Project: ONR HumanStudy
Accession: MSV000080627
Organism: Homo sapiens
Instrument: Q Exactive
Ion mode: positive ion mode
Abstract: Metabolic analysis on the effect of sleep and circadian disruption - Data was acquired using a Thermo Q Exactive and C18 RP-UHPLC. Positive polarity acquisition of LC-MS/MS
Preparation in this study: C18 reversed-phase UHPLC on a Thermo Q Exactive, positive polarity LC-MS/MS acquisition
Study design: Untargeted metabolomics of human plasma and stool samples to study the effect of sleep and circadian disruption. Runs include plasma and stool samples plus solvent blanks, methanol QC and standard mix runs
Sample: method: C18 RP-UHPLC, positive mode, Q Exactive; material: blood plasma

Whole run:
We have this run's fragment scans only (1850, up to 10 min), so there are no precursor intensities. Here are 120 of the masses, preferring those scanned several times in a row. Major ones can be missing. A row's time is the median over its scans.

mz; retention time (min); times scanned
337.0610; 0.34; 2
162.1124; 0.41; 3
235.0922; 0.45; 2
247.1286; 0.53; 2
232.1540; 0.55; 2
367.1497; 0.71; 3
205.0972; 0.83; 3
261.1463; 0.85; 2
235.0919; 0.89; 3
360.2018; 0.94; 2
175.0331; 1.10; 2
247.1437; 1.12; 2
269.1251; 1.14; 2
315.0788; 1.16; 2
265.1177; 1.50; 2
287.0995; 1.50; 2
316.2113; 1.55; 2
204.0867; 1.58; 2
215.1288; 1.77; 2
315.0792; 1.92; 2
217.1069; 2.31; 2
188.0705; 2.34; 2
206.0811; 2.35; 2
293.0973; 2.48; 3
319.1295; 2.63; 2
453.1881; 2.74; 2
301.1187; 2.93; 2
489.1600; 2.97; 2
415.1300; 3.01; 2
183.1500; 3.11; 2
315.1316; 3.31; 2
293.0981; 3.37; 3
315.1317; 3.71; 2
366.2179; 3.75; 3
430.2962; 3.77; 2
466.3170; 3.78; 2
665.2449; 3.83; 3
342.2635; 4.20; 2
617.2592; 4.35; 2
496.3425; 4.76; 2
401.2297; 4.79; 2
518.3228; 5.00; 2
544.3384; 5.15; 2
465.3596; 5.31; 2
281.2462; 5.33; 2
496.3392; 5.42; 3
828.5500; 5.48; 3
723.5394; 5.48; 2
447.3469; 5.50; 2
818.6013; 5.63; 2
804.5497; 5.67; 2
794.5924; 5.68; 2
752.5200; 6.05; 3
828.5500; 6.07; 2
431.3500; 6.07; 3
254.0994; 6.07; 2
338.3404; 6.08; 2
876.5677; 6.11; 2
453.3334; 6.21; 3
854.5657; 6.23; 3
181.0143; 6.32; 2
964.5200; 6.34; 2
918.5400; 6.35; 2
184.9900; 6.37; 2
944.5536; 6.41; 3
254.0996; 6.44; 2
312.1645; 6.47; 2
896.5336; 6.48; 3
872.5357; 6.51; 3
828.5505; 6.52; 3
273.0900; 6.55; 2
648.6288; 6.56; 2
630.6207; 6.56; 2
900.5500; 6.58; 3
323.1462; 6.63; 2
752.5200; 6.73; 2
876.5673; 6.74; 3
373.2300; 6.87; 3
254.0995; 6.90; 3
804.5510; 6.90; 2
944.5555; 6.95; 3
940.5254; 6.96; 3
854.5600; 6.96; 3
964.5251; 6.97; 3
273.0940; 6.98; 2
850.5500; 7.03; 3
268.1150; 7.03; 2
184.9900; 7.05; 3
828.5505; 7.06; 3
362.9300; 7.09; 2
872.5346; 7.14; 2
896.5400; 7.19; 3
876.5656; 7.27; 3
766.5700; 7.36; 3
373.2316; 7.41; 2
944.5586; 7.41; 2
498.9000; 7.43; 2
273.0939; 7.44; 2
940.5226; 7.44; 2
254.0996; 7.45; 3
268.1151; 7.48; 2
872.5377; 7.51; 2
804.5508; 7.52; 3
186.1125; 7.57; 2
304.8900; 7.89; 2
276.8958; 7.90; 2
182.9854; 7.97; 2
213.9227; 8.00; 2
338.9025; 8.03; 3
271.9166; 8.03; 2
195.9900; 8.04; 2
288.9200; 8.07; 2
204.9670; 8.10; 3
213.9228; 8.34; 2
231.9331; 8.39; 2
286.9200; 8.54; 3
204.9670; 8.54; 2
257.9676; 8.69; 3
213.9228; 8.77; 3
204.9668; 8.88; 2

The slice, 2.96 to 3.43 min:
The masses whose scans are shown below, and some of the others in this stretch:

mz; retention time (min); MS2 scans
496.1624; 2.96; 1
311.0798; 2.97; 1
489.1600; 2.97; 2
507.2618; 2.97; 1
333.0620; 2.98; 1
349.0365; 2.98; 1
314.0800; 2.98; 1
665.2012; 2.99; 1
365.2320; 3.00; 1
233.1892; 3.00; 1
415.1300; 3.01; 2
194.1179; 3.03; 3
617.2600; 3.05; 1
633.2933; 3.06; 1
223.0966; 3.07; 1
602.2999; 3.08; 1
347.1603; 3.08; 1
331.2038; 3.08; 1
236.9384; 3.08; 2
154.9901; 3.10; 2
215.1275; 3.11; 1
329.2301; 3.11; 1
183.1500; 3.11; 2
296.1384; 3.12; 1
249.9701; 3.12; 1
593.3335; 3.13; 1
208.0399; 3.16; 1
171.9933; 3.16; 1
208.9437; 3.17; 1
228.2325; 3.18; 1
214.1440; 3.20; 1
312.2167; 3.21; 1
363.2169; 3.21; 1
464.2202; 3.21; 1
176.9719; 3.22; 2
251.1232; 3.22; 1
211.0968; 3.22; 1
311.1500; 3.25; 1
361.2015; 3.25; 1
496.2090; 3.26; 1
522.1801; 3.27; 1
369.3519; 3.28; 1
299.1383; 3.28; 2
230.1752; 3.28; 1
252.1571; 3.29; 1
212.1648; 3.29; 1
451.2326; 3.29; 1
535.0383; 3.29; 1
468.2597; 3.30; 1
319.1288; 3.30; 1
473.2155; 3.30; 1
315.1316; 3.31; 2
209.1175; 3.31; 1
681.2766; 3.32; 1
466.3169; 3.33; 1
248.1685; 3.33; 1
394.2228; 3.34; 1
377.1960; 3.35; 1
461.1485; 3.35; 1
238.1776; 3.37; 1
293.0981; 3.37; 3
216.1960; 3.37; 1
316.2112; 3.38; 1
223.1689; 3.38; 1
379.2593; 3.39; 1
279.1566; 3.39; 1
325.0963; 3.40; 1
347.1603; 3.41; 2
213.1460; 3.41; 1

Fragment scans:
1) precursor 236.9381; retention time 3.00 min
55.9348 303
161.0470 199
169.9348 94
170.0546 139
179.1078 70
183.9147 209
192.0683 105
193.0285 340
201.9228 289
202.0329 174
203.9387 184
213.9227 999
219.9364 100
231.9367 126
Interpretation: Reads as inorganic or metal-containing ion.

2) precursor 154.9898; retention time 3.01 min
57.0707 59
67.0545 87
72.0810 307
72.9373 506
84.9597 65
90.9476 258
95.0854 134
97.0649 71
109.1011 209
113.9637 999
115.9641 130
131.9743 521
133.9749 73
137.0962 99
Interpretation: Reads as iron adduct ion (FeC4H7N2O+).

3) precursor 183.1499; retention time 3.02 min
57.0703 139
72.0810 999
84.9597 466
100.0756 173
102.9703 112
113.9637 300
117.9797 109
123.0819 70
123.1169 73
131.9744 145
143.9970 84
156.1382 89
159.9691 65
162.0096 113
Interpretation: Likely formula C10H18N2O ([M+H]+, ion C10H19N2O+).
Peaks: 156.1382 C9H18NO+ loss of HCN; 123.1169 C9H15+ loss of CH4N2O; 100.0756 C5H10NO+ loss of C5H9N; 72.0810 C4H10N+ loss of C6H9NO; 57.0703 C4H9+ loss of C6H10N2O

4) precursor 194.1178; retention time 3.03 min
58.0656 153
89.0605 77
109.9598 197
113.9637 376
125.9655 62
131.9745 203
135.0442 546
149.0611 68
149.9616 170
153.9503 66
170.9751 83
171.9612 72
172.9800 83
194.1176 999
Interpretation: Ion formula probably C11H16NO2+.

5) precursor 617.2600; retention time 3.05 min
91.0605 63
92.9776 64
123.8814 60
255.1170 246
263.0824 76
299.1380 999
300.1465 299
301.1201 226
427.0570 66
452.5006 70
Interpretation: Likely formula C33H36N4O8 ([M+H]+, ion C33H37N4O8+). Likely class: Tetrapyrroles and derivatives.
Peaks: 300.1465 C17H20N2O3+•; 299.1380 C17H19N2O3+; 263.0824 C16H11N2O2+
Possible structures for C33H36N4O8 [M+H]+ (probability): C=CC1=C(C)C(=Cc2[nH]c(Cc3[nH]c(C=C4NC(=O)C(C)C4=CC(=O)O)c(C)c3CCC(=O)O)c(CCC(=O)O)c2C)NC1=O (in silico): 0.08; C=CC1=C(C)C(=O)NC1=Cc1[nH]c(Cc2[nH]c(C=C3NC(=O)C(CC(=O)O)=C3C)c(C)c2CCC(=O)O)c(CCC(=O)O)c1C (in silico): 0.03; CC(=O)c1c(O)[nH]c(C=C2N=C(CC3=NC(=Cc4[nH]c(O)c(C(C)=O)c4C)C(C)=C3CCC(=O)O)C(CCC(=O)O)=C2C)c1C: 0.03; other: 0.86

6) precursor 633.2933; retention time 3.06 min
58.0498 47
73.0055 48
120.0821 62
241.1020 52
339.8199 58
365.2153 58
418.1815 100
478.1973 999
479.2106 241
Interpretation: Likely formula C34H40N4O8 ([M+H]+, ion C34H41N4O8+). Likely class: Tetrapyrroles and derivatives. This scan alone may not settle the call.
Peaks: 479.2106 C22H31N4O8+ loss of C12H10; 478.1973 C26H28N3O6+ loss of C8H13NO2; 418.1815 C20H26N4O6+•

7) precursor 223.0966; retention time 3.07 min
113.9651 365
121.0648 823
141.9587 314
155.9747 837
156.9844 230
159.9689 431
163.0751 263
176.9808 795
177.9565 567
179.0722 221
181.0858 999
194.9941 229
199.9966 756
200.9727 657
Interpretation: Likely formula C12H14O4 ([M+H]+, ion C12H15O4+). Some main peaks are unassigned, so the spectrum may be mixed.

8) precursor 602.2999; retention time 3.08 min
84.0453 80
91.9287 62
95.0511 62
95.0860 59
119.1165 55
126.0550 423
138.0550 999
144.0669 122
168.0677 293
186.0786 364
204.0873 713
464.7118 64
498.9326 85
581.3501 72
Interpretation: Ion formula probably C29H48NO10S+.
Peaks: 204.0873 C8H14NO5+; 168.0677 C5H14NO3S+; 138.0550 C7H8NO2+; 126.0550 C6H8NO2+; 95.0860 C7H11+; 84.0453 C4H6NO+

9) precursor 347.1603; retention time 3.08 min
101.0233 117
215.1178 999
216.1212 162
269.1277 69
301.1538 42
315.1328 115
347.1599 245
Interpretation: Likely formula C18H22N2O5 ([M+H]+, ion C18H23N2O5+).
Peaks: 347.1599 C18H23N2O5+ (precursor); 315.1328 C17H19N2O4+ loss of CH4O; 301.1538 C17H21N2O3+ loss of CH2O2; 269.1277 C16H17N2O2+ loss of C2H6O3; 215.1178 C13H15N2O+ loss of C5H8O4; 101.0233 C4H5O3+

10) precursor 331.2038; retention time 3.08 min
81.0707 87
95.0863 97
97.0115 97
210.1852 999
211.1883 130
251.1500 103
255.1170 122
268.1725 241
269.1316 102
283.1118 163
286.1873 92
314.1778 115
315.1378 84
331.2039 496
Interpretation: Ion formula probably C16H31N2O3S+.
Peaks: 331.2039 C16H31N2O3S+ (precursor); 314.1778 C16H28NO3S+ loss of NH3; 269.1316 C13H21N2O2S+; 268.1725 C15H26NOS+ loss of CH5NO2; 210.1852 C13H24NO+ loss of C3H7NO2S; 97.0115 C5H5S+; 95.0863 C7H11+; 81.0707 C6H9+

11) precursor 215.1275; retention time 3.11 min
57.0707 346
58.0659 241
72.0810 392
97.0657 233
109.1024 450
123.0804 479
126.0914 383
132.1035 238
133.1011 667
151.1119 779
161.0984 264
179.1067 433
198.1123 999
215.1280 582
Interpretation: Ion formula probably C11H19O4+.

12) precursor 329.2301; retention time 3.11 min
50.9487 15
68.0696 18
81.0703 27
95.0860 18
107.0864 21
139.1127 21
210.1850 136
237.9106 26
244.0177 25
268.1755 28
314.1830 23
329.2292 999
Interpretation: By mass alone: 107.0864 C8H11+, 95.0860 C7H11+, 81.0703 C6H9+. Formula: undetermined. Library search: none.

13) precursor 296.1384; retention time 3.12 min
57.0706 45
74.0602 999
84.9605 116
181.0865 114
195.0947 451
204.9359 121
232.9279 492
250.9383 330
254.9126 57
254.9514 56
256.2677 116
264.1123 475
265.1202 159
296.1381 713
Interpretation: Neutral losses: CH4O to 264.1123. By mass alone: 74.0602 C3H8NO+. Formula: undetermined. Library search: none.

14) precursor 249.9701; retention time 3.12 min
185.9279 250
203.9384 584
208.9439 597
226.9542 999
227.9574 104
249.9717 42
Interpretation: Reads as inorganic or metal-containing ion.

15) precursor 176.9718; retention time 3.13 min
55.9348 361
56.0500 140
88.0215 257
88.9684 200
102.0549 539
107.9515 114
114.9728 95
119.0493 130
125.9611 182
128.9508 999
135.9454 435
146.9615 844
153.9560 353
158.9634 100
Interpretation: Reads as inorganic or metal-containing ion.

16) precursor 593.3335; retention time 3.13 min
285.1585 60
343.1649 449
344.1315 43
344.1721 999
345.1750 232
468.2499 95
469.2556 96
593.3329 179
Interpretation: Likely formula C33H44N4O6 ([M+H]+, ion C33H45N4O6+). Likely class: Tetrapyrroles and derivatives.
Peaks: 593.3329 C33H45N4O6+ (precursor); 469.2556 C28H37O6+ loss of C5H8N4; 344.1721 C19H24N2O4+•; 343.1649 C19H23N2O4+; 285.1585 C17H21N2O2+
Possible structures for C33H44N4O6 [M+H]+ (probability): CCC1=C(C)C(Cc2[nH]c(C=C3N=C(CC4NC(=O)C(C)C4CC)C(C)=C3CCC(=O)O)c(CCC(=O)O)c2C)NC1=O (in silico): 0.16; other: 0.84

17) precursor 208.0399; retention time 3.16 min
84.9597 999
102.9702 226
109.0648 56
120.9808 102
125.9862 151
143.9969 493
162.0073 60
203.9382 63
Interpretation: Reads as calcium adduct ion (CaC7H10N3O2+).

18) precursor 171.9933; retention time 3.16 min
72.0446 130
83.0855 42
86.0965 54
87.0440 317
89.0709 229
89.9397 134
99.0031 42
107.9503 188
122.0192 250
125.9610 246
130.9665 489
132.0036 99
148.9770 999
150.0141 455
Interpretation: Reads as inorganic or metal-containing ion. This scan alone may not settle the call.

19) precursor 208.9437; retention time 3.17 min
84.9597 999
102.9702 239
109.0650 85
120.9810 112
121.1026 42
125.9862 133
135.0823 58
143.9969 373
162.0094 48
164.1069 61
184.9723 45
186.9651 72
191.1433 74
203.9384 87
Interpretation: Reads as inorganic or metal-containing ion.

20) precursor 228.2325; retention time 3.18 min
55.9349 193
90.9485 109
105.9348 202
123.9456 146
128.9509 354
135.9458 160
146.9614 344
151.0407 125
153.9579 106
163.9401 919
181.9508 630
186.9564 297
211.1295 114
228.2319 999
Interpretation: Reads as inorganic or metal-containing ion.

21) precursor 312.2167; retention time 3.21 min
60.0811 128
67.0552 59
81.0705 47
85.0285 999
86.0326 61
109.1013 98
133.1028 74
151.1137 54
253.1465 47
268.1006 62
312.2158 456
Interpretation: Probably CAR 10:2, C17H29NO4, as [M+H]+.
Peaks: 312.2158 C17H30NO4+ (precursor); 109.1013 C8H13+; 85.0285 C4H5O2+; 81.0705 C6H9+; 67.0552 C5H7+; 60.0811 C3H10N+

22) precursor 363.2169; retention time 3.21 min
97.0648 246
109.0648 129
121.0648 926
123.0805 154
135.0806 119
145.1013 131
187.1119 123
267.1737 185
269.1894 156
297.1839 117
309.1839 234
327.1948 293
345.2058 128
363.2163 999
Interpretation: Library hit: Hydrocortisone; C21H30O5; [M+H]+; CC12CCC(=O)C=C1CCC1C2C(O)CC2(C)C1CCC2(O)C(=O)CO. (Lipids and lipid-like molecules > Steroids and steroid derivatives).
Peaks: 363.2163 C21H31O5+ (precursor); 345.2058 C21H29O4+ loss of H2O; 327.1948 C21H27O3+ loss of 2 H2O; 309.1839 C21H25O2+ loss of 3 H2O; 297.1839 C20H25O2+; 269.1894 C19H25O+ loss of C2H6O4; 267.1737 C19H23O+; 187.1119 C13H15O+ loss of C8H16O4; 145.1013 C11H13+; 135.0806 C9H11O+; 123.0805 C8H11O+; 121.0648 C8H9O+; 109.0648 C7H9O+; 97.0648 C6H9O+

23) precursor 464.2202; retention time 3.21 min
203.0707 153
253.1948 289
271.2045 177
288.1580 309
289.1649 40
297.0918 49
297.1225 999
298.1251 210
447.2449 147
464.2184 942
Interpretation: Formula candidates: C23H34N3O5S+, score 0.08. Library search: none.

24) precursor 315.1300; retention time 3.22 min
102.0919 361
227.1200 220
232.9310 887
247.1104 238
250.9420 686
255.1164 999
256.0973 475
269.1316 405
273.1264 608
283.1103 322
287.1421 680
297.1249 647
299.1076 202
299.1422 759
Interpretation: By mass alone: 102.0919 C5H12NO+. Formula: undetermined. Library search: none.

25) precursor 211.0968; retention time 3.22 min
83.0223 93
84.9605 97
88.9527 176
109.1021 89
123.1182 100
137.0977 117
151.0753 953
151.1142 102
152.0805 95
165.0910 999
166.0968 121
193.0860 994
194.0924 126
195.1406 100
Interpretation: Likely formula C11H14O4 ([M+H]+, ion C11H15O4+). Likely class: Phenylpropanoic acids.
Peaks: 194.0924 C11H14O3+•; 193.0860 C11H13O3+ loss of H2O; 165.0910 C10H13O2+ loss of CH2O2; 151.0753 C9H11O2+ loss of C2H4O2; 109.1021 C8H13+ loss of C3H2O4
Possible structures for C11H14O4 [M+H]+ (probability): 3-(3,5-dimethoxyphenyl)propanoic acid, COc1cc(CCC(=O)O)cc(OC)c1: 0.41; other: 0.59

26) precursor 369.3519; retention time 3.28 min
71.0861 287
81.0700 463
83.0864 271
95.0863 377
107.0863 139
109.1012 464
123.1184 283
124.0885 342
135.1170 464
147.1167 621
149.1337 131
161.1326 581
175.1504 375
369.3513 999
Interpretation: Ion formula C27H45+; adduct and structure open. Likely class: Steroids and steroid derivatives.
Peaks: 369.3513 C27H45+ (precursor); 161.1326 C12H17+; 147.1167 C11H15+; 135.1170 C10H15+; 109.1012 C8H13+; 107.0863 C8H11+; 95.0863 C7H11+; 83.0864 C6H11+; 81.0700 C6H9+; 71.0861 C5H11+

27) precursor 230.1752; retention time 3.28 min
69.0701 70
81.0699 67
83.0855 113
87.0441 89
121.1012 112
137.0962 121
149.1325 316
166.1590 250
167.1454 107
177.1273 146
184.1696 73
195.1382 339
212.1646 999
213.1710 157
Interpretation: Likely formula C12H23NO3 ([M+H]+, ion C12H24NO3+). Likely class: Fatty Acyls.
Peaks: 212.1646 C12H22NO2+ loss of H2O; 195.1382 C12H19O2+ loss of H2O + NH3; 184.1696 C11H22NO+ loss of CH2O2; 177.1273 C12H17O+ loss of 2 H2O + NH3; 166.1590 C11H20N+ loss of CH2O2 + H2O; 149.1325 C11H17+; 137.0962 C9H13O+; 121.1012 C9H13+; 87.0441 C4H7O2+ loss of C8H17NO; 83.0855 C6H11+ loss of C6H13NO3; 81.0699 C6H9+ loss of C6H15NO3; 69.0701 C5H9+ loss of C7H15NO3
Possible structures for C12H23NO3 [M+H]+ (probability): 12-amino-12-oxododecanoic acid, NC(=O)CCCCCCCCCCC(=O)O (in silico): 0.21; other: 0.79

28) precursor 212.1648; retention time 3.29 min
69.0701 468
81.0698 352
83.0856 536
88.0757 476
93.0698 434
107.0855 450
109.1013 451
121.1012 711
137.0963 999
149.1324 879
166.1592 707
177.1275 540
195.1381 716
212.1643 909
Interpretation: Appears at about the same time as scan 27, and the two masses fit one molecule, C12H23NO3, as [M+H]+ there and [M+H-H2O]+ here. The ion is then C12H22NO2+.
Peaks: 212.1643 C12H22NO2+ (precursor); 195.1381 C12H19O2+ loss of NH3; 177.1275 C12H17O+ loss of H2O + NH3; 166.1592 C11H20N+ loss of CH2O2; 149.1324 C11H17+ loss of CH5NO2; 137.0963 C9H13O+ loss of C3H9NO; 121.1012 C9H13+ loss of C3H9NO2; 109.1013 C8H13+ loss of C4H9NO2; 107.0855 C8H11+ loss of C4H11NO2; 93.0698 C7H9+ loss of C5H13NO2; 88.0757 C4H10NO+ loss of C8H12O; 83.0856 C6H11+ loss of C6H11NO2; 81.0698 C6H9+ loss of C6H13NO2; 69.0701 C5H9+ loss of C7H13NO2

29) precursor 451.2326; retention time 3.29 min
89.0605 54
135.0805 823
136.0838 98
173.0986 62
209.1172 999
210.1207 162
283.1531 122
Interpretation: Likely CC(C)(c1ccc(OCC(O)CO)cc1)c1ccc(OCC(O)COCC(O)CO)cc1 (C24H34O8, [M+H]+). Likely class: Benzene and substituted derivatives.
Peaks: 283.1531 C15H23O5+ loss of C9H12O3; 209.1172 C12H17O3+; 135.0805 C9H11O+; 89.0605 C4H9O2+
Possible structures for C24H34O8 [M+H]+ (probability): CC(C)(c1ccc(OCC(O)CO)cc1)c1ccc(OCC(O)COCC(O)CO)cc1: 0.79; other: 0.21

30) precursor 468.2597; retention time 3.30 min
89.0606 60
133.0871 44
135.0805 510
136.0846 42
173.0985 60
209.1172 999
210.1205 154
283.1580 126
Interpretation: Appears at about the same time as scan 29, and together they fit one molecule, C24H34O8, as [M+H]+ there and [M+NH4]+ here. Likely CC(C)(c1ccc(OCC(O)CO)cc1)c1ccc(OCC(O)COCC(O)CO)cc1 (C24H34O8, [M+NH4]+). Likely class: Benzene and substituted derivatives.
Peaks: 209.1172 C12H17O3+; 135.0805 C9H11O+; 89.0606 C4H9O2+
Possible structures for C24H34O8 [M+NH4]+ (probability): CC(C)(c1ccc(OCC(O)CO)cc1)c1ccc(OCC(O)COCC(O)CO)cc1: 0.73; other: 0.27

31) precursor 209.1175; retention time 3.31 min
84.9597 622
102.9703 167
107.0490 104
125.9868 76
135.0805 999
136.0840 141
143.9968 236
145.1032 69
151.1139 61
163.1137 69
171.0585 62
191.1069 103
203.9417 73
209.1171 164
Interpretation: Ion formula probably C12H17O3+.
Peaks: 209.1171 C12H17O3+ (precursor); 191.1069 C12H15O2+ loss of H2O; 135.0805 C9H11O+ loss of C3H6O2; 107.0490 C7H7O+ loss of C5H10O2

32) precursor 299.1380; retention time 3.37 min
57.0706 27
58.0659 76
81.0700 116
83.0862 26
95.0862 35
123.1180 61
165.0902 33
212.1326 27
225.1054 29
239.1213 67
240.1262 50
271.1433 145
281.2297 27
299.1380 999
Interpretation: Ion formula probably C17H19N2O3+. This scan alone may not settle the call.
Peaks: 299.1380 C17H19N2O3+ (precursor); 271.1433 C16H19N2O2+ loss of CO; 240.1262 C15H16N2O+•; 165.0902 C10H13O2+ loss of C7H6N2O; 95.0862 C7H11+; 83.0862 C6H11+; 81.0700 C6H9+; 58.0659 C3H8N+; 57.0706 C4H9+

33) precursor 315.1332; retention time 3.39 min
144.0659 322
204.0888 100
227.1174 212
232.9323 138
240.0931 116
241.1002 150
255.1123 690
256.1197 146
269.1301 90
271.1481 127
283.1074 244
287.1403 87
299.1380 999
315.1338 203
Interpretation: Ion formula probably C17H19N2O4+.
Peaks: 315.1338 C17H19N2O4+ (precursor); 287.1403 C16H19N2O3+ loss of CO; 283.1074 C16H15N2O3+ loss of CH4O; 269.1301 C16H17N2O2+ loss of CH2O2; 256.1197 C15H16N2O2+•; 255.1123 C15H15N2O2+ loss of C2H4O2; 227.1174 C14H15N2O+ loss of C3H4O3; 204.0888 C11H12N2O2+•; 144.0659 C6H10NO3+ loss of C11H9NO

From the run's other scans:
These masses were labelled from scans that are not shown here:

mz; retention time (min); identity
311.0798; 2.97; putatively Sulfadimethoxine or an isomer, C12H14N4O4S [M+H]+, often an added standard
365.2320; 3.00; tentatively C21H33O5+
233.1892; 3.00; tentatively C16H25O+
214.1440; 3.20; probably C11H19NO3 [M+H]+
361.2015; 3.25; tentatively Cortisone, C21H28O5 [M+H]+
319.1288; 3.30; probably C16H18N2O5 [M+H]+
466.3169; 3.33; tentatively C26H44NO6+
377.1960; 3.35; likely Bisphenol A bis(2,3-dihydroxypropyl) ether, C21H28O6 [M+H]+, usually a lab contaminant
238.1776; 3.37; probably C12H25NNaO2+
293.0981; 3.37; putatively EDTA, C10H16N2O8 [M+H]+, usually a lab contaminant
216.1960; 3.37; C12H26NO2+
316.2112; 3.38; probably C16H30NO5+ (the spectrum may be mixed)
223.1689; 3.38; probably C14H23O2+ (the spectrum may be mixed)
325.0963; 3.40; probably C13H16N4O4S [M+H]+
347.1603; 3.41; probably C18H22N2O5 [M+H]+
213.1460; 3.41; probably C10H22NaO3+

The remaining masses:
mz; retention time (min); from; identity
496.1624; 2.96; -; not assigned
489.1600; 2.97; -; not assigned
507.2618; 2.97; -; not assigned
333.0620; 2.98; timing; probably [M+Na]+ of the molecule that gives 311.0798 (putatively Sulfadimethoxine or an isomer), often an added standard
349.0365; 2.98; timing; probably [M+K]+ of the molecule that gives 311.0798 (putatively Sulfadimethoxine or an isomer), often an added standard
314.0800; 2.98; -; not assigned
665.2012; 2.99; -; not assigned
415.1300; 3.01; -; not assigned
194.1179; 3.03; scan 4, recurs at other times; tentatively C11H16NO2+ (perhaps background, or a peak's tail)
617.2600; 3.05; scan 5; probably C33H36N4O8 [M+H]+
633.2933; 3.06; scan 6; probably C34H40N4O8 [M+H]+
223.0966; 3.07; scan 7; probably C12H14O4 [M+H]+ (the spectrum may be mixed)
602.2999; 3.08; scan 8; tentatively C29H48NO10S+
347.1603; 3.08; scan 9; probably C18H22N2O5 [M+H]+
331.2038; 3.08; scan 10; tentatively C16H31N2O3S+
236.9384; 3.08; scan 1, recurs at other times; probably an inorganic or metal-containing ion (perhaps background, or a peak's tail)
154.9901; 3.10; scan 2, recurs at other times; probably an iron adduct ion (perhaps background, or a peak's tail)
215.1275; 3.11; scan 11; tentatively C11H19O4+
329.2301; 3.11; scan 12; not assigned
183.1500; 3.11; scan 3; probably C10H18N2O [M+H]+
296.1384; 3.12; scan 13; not assigned
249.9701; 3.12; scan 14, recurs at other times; probably an inorganic or metal-containing ion (perhaps background, or a peak's tail)
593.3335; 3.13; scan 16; probably C33H44N4O6 [M+H]+
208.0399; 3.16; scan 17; probably a calcium adduct ion
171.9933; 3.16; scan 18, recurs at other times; probably an inorganic or metal-containing ion (perhaps background, or a peak's tail)
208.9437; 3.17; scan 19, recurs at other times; probably an inorganic or metal-containing ion (perhaps background, or a peak's tail)
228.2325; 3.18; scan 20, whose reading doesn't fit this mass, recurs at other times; not assigned (perhaps background, or a peak's tail)
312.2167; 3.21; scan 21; likely CAR 10:2, C17H29NO4 [M+H]+
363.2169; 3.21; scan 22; putatively Hydrocortisone, C21H30O5 [M+H]+
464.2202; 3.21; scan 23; not assigned
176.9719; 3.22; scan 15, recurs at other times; probably an inorganic or metal-containing ion (perhaps background, or a peak's tail)
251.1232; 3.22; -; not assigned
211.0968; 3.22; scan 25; probably C11H14O4 [M+H]+
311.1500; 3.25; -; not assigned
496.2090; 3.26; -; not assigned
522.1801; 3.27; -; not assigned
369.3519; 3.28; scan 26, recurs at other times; C27H45+ (perhaps background, or a peak's tail)
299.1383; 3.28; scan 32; tentatively C17H19N2O3+
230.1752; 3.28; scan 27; probably C12H23NO3 [M+H]+
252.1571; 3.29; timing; probably [M+Na]+ of the molecule that gives 230.1752 (C12H23NO3)
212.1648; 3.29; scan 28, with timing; probably [M+H-H2O]+ of the molecule that gives 230.1752 (C12H23NO3)
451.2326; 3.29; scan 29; likely CC(C)(c1ccc(OCC(O)CO)cc1)c1ccc(OCC(O)COCC(O)CO)cc1, C24H34O8 [M+H]+, usually a lab contaminant
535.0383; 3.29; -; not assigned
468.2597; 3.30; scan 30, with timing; probably [M+NH4]+ of the molecule that gives 451.2326 (C24H34O8), usually a lab contaminant
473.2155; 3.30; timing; probably [M+Na]+ of the molecule that gives 451.2326 (C24H34O8), usually a lab contaminant
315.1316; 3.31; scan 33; tentatively C17H19N2O4+
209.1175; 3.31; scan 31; tentatively C12H17O3+
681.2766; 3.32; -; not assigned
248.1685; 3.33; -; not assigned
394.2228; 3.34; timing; probably [M+NH4]+ of the molecule that gives 377.1960 (likely Bisphenol A bis(2,3-dihydroxypropyl) ether), usually a lab contaminant
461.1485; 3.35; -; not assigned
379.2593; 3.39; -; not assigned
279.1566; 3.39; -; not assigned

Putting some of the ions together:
- At 2.97 min, 3 masses probably come from one molecule, putatively Sulfadimethoxine or an isomer (C12H14N4O4S), often an added standard: 311.0798 [M+H]+, 333.0620 [M+Na]+ and 349.0365 [M+K]+.
- At 3.28 min, 3 masses probably come from one molecule, C12H23NO3: 230.1752 [M+H]+, 252.1571 [M+Na]+ and 212.1648 [M+H-H2O]+.
- At 3.29 min, 3 masses probably come from one molecule, likely CC(C)(c1ccc(OCC(O)CO)cc1)c1ccc(OCC(O)COCC(O)CO)cc1 (C24H34O8), usually a lab contaminant: 451.2326 [M+H]+, 473.2155 [M+Na]+ and 468.2597 [M+NH4]+.
- At 3.35 min, 2 masses probably come from one molecule, likely Bisphenol A bis(2,3-dihydroxypropyl) ether (C21H28O6), usually a lab contaminant: 377.1960 [M+H]+ and 394.2228 [M+NH4]+.